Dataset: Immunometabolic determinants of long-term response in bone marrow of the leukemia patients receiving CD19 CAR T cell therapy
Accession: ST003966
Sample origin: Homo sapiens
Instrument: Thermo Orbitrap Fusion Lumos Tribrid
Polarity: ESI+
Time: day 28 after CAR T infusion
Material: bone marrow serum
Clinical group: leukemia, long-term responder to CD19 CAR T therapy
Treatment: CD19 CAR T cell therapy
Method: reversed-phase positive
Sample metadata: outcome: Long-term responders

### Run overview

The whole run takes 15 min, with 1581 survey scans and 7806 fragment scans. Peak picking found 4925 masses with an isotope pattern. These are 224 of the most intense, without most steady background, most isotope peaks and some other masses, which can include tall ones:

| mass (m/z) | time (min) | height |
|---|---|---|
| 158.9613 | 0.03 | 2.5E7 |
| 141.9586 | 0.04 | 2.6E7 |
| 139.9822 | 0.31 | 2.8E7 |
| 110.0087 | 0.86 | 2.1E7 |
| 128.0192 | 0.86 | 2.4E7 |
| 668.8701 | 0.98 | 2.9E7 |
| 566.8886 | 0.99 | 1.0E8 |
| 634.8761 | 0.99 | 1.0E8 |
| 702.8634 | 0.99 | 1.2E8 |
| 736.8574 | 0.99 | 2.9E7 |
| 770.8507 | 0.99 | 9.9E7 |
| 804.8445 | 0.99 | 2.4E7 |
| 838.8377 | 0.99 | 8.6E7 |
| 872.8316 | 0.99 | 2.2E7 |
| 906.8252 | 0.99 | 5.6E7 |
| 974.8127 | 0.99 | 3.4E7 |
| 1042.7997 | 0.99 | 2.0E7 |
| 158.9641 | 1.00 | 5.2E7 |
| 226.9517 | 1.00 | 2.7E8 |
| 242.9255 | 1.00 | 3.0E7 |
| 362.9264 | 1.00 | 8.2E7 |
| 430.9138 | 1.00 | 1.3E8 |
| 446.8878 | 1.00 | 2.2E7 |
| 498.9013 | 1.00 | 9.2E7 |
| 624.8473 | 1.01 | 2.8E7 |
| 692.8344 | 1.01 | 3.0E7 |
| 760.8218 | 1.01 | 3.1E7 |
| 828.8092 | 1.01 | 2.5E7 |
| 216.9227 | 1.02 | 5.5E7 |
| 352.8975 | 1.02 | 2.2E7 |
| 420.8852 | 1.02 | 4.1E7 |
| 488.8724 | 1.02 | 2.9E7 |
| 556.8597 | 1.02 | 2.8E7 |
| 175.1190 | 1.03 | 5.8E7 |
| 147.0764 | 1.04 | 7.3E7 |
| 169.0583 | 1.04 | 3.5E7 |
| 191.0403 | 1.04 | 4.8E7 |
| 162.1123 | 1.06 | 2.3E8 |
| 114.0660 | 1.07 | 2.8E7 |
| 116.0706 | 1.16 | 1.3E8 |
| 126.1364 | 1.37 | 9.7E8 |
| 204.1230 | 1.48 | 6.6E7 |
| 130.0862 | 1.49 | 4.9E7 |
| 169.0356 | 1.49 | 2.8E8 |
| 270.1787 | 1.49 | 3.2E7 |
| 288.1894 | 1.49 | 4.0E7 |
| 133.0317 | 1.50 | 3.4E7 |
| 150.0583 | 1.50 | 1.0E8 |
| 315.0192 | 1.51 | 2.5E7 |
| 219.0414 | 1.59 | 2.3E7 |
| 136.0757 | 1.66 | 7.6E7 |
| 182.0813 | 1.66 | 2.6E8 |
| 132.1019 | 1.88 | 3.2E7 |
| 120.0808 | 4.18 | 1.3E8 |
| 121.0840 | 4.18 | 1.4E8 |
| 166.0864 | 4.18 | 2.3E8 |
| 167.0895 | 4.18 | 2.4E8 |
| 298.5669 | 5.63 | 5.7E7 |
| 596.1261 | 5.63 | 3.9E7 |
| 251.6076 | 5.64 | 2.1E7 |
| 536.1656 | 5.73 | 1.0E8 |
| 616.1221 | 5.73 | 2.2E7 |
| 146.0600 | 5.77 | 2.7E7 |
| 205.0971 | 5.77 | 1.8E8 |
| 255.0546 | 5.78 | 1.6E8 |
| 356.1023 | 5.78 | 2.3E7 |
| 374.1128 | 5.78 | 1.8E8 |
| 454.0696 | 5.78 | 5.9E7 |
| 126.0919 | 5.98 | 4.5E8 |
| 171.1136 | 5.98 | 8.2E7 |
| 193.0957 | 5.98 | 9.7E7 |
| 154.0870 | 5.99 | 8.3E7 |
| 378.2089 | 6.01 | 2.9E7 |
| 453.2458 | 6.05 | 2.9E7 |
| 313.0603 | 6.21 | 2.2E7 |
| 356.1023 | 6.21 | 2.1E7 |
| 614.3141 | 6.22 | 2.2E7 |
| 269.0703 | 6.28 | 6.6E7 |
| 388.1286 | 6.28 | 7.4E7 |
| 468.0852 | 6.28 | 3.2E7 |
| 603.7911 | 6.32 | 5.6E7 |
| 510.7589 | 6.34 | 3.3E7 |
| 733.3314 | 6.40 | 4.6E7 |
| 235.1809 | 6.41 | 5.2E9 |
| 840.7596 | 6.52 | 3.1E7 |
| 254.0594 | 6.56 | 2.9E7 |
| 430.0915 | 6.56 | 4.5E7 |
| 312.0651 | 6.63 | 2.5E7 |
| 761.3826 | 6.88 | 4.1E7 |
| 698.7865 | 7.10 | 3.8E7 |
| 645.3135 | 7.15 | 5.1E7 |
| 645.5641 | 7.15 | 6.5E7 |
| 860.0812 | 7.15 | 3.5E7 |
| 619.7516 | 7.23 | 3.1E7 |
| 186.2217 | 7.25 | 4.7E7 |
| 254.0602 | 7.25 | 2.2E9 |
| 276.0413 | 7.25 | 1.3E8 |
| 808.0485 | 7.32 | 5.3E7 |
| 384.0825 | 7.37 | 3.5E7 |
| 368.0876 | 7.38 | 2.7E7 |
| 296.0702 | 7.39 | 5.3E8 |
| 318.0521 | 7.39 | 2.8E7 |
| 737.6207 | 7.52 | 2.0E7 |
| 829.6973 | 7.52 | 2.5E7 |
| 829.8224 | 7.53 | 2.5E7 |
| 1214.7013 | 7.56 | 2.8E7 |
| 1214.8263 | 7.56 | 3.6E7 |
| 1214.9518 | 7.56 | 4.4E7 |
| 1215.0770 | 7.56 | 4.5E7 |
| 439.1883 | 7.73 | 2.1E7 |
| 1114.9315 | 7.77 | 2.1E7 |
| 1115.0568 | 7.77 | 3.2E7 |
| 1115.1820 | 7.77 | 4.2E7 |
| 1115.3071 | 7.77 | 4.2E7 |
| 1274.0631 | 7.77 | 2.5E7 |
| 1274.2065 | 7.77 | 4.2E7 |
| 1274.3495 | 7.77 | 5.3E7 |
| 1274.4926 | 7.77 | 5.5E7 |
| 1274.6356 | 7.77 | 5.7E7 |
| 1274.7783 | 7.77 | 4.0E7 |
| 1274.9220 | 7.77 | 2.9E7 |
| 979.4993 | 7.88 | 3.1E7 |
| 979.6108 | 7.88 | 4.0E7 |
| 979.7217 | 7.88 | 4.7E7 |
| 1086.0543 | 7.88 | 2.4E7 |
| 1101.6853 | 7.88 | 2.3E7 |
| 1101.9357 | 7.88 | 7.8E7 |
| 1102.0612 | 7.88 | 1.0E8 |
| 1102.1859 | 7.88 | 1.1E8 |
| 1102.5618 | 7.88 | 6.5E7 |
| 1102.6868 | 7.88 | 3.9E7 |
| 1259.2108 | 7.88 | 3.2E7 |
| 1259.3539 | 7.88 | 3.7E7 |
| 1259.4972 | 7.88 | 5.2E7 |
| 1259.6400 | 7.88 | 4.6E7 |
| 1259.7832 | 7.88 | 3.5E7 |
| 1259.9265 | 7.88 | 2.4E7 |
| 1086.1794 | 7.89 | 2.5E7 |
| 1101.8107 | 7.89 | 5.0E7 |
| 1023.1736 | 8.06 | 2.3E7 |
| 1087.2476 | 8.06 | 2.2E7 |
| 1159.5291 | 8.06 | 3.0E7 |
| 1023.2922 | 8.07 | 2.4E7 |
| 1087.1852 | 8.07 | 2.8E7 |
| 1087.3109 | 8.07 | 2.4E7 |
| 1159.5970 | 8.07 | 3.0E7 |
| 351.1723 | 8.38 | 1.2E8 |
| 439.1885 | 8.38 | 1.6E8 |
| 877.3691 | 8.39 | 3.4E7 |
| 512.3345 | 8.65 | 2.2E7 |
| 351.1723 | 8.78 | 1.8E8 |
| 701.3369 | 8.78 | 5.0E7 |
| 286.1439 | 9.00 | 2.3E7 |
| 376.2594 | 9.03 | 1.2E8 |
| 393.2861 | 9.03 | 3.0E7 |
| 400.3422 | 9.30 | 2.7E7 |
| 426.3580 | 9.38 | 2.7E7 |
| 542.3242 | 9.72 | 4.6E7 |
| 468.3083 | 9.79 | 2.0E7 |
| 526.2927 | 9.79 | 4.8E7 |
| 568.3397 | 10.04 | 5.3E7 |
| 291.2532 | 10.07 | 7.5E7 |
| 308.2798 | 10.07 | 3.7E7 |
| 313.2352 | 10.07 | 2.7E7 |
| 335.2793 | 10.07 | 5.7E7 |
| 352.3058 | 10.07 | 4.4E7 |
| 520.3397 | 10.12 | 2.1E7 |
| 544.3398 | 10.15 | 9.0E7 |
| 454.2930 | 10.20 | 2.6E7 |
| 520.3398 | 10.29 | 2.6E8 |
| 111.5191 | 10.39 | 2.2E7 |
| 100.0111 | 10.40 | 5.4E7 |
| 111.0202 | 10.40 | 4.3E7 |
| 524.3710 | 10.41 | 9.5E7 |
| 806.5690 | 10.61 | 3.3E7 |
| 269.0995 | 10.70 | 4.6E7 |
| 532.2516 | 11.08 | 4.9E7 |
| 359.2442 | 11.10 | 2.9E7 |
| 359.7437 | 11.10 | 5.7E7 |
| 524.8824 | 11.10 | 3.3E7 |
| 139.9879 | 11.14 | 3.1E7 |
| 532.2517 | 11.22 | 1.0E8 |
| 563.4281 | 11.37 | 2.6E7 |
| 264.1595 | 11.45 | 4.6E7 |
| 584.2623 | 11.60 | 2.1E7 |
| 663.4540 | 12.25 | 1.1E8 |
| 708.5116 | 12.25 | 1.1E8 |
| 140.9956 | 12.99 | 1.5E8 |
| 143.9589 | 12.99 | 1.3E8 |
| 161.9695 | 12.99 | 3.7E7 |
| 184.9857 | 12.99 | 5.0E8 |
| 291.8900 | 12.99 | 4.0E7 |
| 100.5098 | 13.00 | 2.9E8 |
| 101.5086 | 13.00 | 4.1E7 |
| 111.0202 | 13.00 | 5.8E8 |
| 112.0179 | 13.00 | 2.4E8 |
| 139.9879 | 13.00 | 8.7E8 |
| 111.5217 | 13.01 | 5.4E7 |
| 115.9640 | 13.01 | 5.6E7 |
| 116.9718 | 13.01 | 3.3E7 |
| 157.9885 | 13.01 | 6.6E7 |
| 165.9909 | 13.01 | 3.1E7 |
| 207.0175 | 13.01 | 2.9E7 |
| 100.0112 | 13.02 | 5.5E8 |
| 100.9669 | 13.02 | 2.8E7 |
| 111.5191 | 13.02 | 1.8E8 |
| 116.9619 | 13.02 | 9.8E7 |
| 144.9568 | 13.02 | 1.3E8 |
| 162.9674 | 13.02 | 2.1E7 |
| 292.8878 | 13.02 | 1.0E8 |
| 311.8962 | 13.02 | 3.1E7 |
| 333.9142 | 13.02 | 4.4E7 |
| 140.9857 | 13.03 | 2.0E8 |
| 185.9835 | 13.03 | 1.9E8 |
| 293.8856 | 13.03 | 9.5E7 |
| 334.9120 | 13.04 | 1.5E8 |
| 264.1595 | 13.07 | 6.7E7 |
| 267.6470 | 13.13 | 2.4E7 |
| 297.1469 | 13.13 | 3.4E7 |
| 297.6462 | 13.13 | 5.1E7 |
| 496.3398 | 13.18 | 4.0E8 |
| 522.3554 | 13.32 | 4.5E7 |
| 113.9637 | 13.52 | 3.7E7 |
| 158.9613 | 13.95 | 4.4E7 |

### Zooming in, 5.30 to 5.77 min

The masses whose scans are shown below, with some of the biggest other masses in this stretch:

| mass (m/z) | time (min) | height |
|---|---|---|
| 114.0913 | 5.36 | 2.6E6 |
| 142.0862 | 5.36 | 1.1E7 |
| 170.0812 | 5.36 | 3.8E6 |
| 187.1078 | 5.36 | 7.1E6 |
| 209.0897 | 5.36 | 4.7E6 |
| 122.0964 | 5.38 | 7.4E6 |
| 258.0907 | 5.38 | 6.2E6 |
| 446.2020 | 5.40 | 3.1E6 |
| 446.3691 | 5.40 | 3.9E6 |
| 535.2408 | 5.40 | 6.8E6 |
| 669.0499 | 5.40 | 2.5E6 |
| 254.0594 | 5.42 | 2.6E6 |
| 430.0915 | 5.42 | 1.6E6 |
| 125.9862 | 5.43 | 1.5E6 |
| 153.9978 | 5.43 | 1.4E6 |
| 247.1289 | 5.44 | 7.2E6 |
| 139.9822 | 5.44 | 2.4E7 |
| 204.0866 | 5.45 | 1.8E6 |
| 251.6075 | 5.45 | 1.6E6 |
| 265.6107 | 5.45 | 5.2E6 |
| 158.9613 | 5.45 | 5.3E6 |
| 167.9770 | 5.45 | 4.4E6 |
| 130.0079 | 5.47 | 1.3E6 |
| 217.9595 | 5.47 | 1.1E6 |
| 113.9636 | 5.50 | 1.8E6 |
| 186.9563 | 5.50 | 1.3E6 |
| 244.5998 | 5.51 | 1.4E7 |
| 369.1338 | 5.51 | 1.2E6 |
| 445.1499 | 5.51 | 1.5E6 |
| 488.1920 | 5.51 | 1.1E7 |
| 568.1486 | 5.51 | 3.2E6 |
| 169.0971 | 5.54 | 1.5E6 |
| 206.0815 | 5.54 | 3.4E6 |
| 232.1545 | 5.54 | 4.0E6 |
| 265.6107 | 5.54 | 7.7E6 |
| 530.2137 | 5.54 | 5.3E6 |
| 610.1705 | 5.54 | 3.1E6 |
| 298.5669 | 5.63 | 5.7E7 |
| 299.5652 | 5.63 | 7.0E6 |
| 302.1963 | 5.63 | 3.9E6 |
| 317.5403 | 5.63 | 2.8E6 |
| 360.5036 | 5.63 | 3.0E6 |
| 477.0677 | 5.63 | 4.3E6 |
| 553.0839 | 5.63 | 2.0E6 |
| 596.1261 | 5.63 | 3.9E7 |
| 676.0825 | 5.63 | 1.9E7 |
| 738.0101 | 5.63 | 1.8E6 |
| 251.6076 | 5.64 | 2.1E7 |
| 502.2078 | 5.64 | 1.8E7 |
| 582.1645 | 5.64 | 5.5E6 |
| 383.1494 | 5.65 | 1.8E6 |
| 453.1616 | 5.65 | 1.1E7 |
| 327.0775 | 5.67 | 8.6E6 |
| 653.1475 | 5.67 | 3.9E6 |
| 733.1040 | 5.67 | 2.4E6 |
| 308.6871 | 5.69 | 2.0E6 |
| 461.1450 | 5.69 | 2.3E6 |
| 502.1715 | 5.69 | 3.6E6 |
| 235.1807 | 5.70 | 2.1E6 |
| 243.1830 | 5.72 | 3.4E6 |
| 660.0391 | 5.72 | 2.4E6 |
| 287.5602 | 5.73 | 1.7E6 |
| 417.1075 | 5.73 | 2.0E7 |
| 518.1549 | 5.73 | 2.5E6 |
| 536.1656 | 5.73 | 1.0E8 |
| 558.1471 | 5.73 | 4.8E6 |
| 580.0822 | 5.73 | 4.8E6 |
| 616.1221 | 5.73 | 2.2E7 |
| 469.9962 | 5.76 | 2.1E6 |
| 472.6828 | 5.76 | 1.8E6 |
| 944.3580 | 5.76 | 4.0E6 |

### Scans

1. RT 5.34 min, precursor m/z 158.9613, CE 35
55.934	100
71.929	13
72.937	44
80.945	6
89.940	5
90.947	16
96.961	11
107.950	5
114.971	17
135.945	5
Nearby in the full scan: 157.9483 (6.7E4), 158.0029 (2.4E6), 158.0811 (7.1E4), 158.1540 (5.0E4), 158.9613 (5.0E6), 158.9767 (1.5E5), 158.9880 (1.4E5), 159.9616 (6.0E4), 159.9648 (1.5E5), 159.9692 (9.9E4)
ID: Likely salt cluster ion. (p = 0.80)

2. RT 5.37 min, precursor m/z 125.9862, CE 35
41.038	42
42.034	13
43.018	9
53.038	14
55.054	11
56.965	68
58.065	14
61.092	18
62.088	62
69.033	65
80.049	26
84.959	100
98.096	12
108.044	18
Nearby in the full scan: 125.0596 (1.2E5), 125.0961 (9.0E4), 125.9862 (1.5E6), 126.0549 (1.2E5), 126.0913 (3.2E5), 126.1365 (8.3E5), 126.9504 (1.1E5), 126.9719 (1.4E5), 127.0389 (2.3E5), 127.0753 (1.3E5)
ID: Probably not a sample metabolite as such: calcium adduct ion, CaC3H4NO2+. (p = 0.60) The spectrum may be mixed.

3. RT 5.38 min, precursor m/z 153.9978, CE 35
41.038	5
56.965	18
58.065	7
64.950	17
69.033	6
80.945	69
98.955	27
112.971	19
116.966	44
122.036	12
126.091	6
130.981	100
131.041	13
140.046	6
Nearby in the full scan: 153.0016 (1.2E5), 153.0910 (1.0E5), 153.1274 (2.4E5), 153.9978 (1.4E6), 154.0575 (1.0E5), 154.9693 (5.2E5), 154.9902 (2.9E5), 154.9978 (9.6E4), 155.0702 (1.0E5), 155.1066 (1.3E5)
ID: Likely inorganic or metal-containing ion. (p = 0.80)

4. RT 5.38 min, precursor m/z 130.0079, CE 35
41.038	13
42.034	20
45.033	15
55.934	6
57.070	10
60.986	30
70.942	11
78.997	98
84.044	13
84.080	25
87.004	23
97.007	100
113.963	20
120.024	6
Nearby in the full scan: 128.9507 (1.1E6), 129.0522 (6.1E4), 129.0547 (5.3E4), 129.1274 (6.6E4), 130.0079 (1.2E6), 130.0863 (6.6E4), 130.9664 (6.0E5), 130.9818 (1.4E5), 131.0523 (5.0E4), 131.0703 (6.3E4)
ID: Not annotated.

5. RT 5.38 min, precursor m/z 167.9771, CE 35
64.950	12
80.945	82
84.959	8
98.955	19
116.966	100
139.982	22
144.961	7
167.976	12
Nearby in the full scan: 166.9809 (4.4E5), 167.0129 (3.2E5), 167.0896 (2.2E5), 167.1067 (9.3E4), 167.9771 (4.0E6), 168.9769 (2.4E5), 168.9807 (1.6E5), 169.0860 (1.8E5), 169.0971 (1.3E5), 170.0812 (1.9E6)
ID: Likely inorganic or metal-containing ion. (p = 0.80)

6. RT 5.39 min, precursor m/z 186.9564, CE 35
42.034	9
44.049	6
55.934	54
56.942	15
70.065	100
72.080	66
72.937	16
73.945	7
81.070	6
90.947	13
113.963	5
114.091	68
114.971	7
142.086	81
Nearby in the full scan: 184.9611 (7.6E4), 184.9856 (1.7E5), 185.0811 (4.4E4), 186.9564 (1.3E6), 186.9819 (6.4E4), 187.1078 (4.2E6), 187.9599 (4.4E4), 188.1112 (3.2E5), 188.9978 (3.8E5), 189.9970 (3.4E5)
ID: Likely inorganic or metal-containing ion. A better scan would help confirm this. (p = 0.78) The spectrum may be mixed.

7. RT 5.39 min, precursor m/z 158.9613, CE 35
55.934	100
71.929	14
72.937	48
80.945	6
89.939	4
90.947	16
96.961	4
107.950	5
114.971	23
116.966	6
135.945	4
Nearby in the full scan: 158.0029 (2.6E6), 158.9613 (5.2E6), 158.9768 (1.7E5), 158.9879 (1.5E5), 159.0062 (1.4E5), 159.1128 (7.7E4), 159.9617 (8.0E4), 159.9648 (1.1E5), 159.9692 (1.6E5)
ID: Likely salt cluster ion. (p = 0.80)

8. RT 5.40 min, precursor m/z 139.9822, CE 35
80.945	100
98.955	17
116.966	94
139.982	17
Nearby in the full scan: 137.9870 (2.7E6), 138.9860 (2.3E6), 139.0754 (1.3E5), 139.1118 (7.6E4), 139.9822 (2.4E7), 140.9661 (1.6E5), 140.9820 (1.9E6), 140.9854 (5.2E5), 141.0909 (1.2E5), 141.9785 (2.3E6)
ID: Likely inorganic or metal-containing ion. (p = 0.80)

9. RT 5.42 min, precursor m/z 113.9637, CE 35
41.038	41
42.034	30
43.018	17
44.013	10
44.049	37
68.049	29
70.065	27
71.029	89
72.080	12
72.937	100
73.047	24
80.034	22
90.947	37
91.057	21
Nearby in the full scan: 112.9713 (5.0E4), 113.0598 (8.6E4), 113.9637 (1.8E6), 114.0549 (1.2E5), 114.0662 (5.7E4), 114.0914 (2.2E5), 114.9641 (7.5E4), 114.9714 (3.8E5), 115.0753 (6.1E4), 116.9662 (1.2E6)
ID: No annotation.

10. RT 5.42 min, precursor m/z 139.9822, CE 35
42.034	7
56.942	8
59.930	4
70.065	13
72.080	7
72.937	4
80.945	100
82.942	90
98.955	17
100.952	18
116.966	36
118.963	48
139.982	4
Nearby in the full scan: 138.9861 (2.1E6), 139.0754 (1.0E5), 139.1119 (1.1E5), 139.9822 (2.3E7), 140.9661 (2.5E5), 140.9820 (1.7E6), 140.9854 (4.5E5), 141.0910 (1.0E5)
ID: Likely inorganic or metal-containing ion. (p = 0.80)

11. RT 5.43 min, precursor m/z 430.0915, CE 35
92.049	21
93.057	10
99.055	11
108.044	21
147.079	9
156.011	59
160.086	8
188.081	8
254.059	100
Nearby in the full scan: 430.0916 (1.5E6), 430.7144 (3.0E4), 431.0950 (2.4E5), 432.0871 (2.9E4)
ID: Likely Cc1cc(N(C2OC(C(=O)O)C(O)C(O)C2O)S(=O)(=O)c2ccc(N)cc2)no1 (C16H19N3O9S, [M+H]+). (p = 0.72). Class: Organooxygen compounds.
Ranked candidates for C16H19N3O9S [M+H]+:
Cc1cc(N(C2OC(C(=O)O)C(O)C(O)C2O)S(=O)(=O)c2ccc(N)cc2)no1, p=0.72
Cc1cc(N(C(=O)C2OC(O)C(O)C(O)C2O)S(=O)(=O)c2ccc(N)cc2)no1, p=0.04
something else, p=0.24
Annotated peaks:
254.059 C10H12N3O3S+
188.081 C10H10N3O+
160.086 C9H10N3+
156.011 C6H6NO2S+
108.044 C6H6NO+
99.055 C4H7N2O+
93.057 C6H7N+•
92.049 C6H6N+

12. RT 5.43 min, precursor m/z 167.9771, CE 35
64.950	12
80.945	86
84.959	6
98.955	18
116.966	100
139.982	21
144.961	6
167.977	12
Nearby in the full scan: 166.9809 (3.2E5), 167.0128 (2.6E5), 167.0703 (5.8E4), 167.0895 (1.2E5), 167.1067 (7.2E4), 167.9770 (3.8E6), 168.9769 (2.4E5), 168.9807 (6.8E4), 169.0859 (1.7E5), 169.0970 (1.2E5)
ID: Likely inorganic or metal-containing ion. (p = 0.80)

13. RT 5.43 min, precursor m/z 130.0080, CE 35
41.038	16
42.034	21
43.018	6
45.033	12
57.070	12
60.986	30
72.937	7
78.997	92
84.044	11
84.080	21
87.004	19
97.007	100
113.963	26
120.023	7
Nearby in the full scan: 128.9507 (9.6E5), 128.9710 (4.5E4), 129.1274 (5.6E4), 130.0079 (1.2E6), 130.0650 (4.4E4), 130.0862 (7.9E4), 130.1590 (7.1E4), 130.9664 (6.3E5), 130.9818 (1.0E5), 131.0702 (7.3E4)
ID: Unknown.

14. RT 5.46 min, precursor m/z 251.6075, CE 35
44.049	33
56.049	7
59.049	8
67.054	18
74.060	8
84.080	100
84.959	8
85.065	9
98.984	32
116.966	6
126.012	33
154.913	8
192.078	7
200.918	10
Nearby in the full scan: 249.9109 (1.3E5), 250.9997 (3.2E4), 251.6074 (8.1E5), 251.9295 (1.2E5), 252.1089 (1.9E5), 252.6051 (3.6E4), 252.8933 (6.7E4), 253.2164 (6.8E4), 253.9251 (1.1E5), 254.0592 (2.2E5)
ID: Unassigned.

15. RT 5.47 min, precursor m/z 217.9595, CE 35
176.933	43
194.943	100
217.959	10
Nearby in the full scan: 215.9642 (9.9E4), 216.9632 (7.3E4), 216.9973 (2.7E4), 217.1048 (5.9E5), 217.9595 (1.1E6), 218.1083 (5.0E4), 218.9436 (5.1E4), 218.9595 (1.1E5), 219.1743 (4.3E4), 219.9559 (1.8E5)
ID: Likely inorganic or metal-containing ion. (p = 0.80)

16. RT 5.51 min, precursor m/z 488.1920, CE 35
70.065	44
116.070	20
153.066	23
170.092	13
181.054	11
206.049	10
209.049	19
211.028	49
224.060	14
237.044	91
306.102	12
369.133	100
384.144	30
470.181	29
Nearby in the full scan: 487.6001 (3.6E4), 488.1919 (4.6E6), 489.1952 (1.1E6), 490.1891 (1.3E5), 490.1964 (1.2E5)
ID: Mass differences fit H2O to 470.181.

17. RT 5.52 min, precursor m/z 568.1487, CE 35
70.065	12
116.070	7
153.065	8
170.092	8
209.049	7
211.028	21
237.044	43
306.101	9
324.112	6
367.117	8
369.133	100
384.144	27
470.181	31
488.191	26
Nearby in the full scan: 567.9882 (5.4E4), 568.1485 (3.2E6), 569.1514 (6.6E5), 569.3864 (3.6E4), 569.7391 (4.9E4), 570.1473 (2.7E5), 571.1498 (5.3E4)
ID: Mass differences fit SO3 to 488.191.

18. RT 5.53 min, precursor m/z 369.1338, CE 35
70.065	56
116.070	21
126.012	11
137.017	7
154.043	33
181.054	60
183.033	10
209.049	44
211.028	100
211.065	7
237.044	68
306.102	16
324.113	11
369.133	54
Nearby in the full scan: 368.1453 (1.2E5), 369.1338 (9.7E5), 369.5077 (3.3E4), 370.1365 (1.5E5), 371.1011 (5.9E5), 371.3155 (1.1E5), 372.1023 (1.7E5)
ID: No confident match or formula.

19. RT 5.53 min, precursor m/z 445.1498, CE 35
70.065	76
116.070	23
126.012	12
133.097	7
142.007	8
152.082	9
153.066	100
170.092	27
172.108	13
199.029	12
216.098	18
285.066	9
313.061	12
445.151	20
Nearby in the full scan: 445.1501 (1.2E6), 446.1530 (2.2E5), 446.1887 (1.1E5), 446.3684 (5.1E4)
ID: No confident match or formula.

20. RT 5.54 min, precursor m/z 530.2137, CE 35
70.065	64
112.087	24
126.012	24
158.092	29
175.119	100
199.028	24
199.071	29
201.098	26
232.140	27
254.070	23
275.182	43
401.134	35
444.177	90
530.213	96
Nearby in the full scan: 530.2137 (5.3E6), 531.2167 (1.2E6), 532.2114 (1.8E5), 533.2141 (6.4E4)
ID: No annotation.

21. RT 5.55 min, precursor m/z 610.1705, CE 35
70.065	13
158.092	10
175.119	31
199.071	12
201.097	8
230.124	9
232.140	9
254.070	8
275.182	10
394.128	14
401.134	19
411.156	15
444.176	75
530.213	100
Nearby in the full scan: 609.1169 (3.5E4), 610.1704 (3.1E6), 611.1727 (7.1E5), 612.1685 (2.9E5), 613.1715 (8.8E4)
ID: Mass differences fit SO3 to 530.213.

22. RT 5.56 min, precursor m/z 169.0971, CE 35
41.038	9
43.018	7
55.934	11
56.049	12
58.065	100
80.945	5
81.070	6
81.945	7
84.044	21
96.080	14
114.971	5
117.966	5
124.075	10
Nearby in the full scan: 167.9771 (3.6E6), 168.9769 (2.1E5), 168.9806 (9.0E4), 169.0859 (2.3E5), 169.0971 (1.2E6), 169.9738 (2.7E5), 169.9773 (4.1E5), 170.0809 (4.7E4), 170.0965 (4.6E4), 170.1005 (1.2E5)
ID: Likely formula C8H12N2O2 ([M+H]+, ion C8H13N2O2+). (p = 0.76).
Annotated peaks:
124.075 C7H10NO+
96.080 C6H10N+
84.044 C4H6NO+
81.070 C6H9+
58.065 C3H8N+
56.049 C3H6N+
43.018 C2H3O+
41.038 C3H5+

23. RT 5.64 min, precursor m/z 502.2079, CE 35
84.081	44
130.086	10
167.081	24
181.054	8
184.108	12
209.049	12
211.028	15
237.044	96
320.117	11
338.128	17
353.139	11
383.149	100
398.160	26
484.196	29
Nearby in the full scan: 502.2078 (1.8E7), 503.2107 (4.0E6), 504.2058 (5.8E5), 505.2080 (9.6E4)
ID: Tentative composition C19H32N7O7S+. (p = 0.71).
Ranked candidates for C19H31N7O7S [M+H]+:
CC(N)C(NC(=O)C(=NOC(C)(C)C(=O)O)c1csc(N)n1)C(=O)NCCCCC(N)C(=O)O (in silico), p=0.12
CC(N)C(NC(=O)C(=NOC(C)(C)C(=O)O)c1csc(N)n1)C(=O)NC(CCCCN)C(=O)O (in silico), p=0.04
something else, p=0.84
Annotated peaks:
484.196 C19H30N7O6S+
398.160 C15H24N7O4S+
383.149 C15H23N6O4S+
353.139 C14H21N6O3S+
338.128 C14H20N5O3S+
320.117 C14H18N5O2S+
209.049 C8H9N4OS+
184.108 C8H14N3O2+
181.054 C7H9N4S+
167.081 C8H11N2O2+
130.086 C6H12NO2+
84.081 C5H10N+

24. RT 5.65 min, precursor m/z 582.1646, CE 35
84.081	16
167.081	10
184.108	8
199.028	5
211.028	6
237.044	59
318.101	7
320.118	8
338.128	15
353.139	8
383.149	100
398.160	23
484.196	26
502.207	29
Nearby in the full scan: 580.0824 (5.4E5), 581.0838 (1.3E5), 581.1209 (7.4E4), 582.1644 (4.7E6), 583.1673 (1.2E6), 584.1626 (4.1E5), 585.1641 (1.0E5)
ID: Tentatively aztreonyl-lysine, CC(NS(=O)(=O)O)C(NC(=O)C(=NOC(C)(C)C(=O)O)c1csc(N)n1)C(=O)NCCCCC(N)C(=O)O (C19H31N7O10S2, [M+H]+). (p = 0.55).
Ranked candidates for C19H31N7O10S2 [M+H]+:
aztreonyl-lysine, CC(NS(=O)(=O)O)C(NC(=O)C(=NOC(C)(C)C(=O)O)c1csc(N)n1)C(=O)NCCCCC(N)C(=O)O, p=0.55
something else, p=0.45
Annotated peaks:
502.207 C19H32N7O7S+
484.196 C19H30N7O6S+
398.160 C15H24N7O4S+
383.149 C15H23N6O4S+
353.139 C14H21N6O3S+
338.128 C14H20N5O3S+
318.101 C14H16N5O2S+
184.108 C8H14N3O2+
167.081 C8H11N2O2+
84.081 C5H10N+

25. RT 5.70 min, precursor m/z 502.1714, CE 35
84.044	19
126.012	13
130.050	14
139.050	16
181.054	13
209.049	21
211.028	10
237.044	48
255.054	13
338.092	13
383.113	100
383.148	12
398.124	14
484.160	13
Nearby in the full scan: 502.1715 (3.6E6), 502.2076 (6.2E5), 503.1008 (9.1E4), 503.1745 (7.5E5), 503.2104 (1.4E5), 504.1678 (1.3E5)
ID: Mass differences fit H2O to 484.160.

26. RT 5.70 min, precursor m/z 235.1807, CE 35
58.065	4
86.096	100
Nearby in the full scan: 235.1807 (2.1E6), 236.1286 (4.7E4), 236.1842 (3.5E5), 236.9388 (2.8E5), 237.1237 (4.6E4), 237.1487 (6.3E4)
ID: Likely formula C14H22N2O ([M+H]+, ion C14H23N2O+). (p = 0.99).
Annotated peaks:
86.096 C5H12N+
58.065 C3H8N+

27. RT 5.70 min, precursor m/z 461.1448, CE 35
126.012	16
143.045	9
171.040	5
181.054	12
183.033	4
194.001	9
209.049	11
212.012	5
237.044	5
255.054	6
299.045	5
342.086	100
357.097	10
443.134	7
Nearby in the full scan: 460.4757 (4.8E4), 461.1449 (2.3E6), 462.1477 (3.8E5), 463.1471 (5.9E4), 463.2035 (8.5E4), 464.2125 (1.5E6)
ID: No annotation.

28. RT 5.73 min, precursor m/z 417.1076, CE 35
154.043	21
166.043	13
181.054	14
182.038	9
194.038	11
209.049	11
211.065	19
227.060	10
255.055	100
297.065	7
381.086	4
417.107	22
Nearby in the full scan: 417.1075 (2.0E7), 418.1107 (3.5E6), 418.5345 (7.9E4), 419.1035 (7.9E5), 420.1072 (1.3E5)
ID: Tentative composition C15H21N4O8S+. (p = 0.67).
Annotated peaks:
417.107 C15H21N4O8S+ (precursor)
381.086 C15H17N4O6S+
255.055 C9H11N4O3S+
227.060 C8H11N4O2S+
211.065 C8H11N4OS+
209.049 C8H9N4OS+
194.038 C8H8N3OS+
182.038 C7H8N3OS+
181.054 C7H9N4S+
166.043 C7H8N3S+
154.043 C6H8N3S+

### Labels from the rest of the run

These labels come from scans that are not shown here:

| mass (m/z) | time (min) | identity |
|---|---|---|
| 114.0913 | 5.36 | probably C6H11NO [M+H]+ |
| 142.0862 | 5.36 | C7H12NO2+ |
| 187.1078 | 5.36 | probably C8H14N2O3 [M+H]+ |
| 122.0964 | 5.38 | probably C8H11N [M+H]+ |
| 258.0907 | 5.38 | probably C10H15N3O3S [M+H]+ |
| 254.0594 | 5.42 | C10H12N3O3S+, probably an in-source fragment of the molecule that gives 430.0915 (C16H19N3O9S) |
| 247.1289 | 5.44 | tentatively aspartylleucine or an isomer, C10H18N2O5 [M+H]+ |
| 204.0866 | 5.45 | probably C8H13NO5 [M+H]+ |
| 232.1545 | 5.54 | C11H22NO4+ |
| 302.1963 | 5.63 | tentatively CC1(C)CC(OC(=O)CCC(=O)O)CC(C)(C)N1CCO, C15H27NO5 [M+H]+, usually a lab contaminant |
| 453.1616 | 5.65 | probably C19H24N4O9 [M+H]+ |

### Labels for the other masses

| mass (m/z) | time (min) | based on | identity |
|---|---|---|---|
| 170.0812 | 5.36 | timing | probably [M+H-NH3]+ of the molecule that gives 187.1078 (C8H14N2O3) |
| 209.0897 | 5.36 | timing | probably [M+Na]+ of the molecule that gives 187.1078 (C8H14N2O3) |
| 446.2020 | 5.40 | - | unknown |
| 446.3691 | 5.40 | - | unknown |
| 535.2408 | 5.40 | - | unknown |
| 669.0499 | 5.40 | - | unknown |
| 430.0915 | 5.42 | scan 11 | likely Cc1cc(N(C2OC(C(=O)O)C(O)C(O)C2O)S(=O)(=O)c2ccc(N)cc2)no1, C16H19N3O9S [M+H]+ |
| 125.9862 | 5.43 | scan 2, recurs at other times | probably a calcium adduct ion (perhaps background, or a peak's tail) |
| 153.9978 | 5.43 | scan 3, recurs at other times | probably an inorganic or metal-containing ion (perhaps background, or a peak's tail) |
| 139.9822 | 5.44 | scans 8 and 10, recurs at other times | probably an inorganic or metal-containing ion (perhaps background, or a peak's tail) |
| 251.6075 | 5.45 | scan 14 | unknown |
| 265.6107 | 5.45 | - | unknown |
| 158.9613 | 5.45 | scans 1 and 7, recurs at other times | probably a salt cluster ion (perhaps background, or a peak's tail) |
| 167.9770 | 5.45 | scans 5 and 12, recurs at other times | probably an inorganic or metal-containing ion (perhaps background, or a peak's tail) |
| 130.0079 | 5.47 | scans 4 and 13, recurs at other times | unknown (perhaps background, or a peak's tail) |
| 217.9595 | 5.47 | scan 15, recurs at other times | probably an inorganic or metal-containing ion (perhaps background, or a peak's tail) |
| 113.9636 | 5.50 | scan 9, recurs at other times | unknown (perhaps background, or a peak's tail) |
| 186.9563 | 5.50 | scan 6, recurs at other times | probably an inorganic or metal-containing ion (perhaps background, or a peak's tail) |
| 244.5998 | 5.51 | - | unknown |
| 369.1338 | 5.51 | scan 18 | unknown |
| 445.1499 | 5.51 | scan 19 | unknown |
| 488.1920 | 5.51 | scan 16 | unknown |
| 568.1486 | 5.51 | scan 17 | unknown |
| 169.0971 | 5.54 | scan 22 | probably C8H12N2O2 [M+H]+ |
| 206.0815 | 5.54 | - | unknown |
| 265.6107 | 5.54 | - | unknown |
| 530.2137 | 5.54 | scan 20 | unknown |
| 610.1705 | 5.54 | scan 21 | unknown |
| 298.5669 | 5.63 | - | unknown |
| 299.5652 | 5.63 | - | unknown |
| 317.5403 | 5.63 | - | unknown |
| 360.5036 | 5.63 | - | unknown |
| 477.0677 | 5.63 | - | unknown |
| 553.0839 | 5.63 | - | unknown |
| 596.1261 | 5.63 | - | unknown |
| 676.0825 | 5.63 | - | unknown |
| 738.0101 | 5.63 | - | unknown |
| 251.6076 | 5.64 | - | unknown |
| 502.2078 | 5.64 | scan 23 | tentatively C19H32N7O7S+ |
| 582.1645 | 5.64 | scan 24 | tentatively aztreonyl-lysine, C19H31N7O10S2 [M+H]+ |
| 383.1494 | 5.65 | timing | probably an in-source fragment of the molecule that gives 582.1645 (tentatively aztreonyl-lysine) |
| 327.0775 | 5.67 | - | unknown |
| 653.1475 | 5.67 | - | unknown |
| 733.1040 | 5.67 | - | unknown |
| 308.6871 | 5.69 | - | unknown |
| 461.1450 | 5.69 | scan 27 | unknown |
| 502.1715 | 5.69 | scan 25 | unknown |
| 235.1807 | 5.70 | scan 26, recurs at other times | probably C14H22N2O [M+H]+ (perhaps background, or a peak's tail) |
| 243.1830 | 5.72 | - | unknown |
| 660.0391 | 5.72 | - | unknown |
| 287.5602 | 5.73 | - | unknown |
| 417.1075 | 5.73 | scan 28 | tentatively C15H21N4O8S+ |
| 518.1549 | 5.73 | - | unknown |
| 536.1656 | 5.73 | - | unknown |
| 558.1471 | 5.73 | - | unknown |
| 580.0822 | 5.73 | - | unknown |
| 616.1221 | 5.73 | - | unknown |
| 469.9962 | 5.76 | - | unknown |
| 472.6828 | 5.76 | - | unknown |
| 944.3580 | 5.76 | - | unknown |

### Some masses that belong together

- At 5.36 min, 3 masses probably come from one molecule, C8H14N2O3: 187.1078 [M+H]+, 209.0897 [M+Na]+ and 170.0812 [M+H-NH3]+.
- At 5.42 min, 2 masses probably come from one molecule, likely Cc1cc(N(C2OC(C(=O)O)C(O)C(O)C2O)S(=O)(=O)c2ccc(N)cc2)no1 (C16H19N3O9S): 430.0915 [M+H]+ and 254.0594 fragment.
- At 5.64 min, 2 masses probably come from one molecule, tentatively aztreonyl-lysine (C19H31N7O10S2): 582.1645 [M+H]+ and 383.1494 fragment.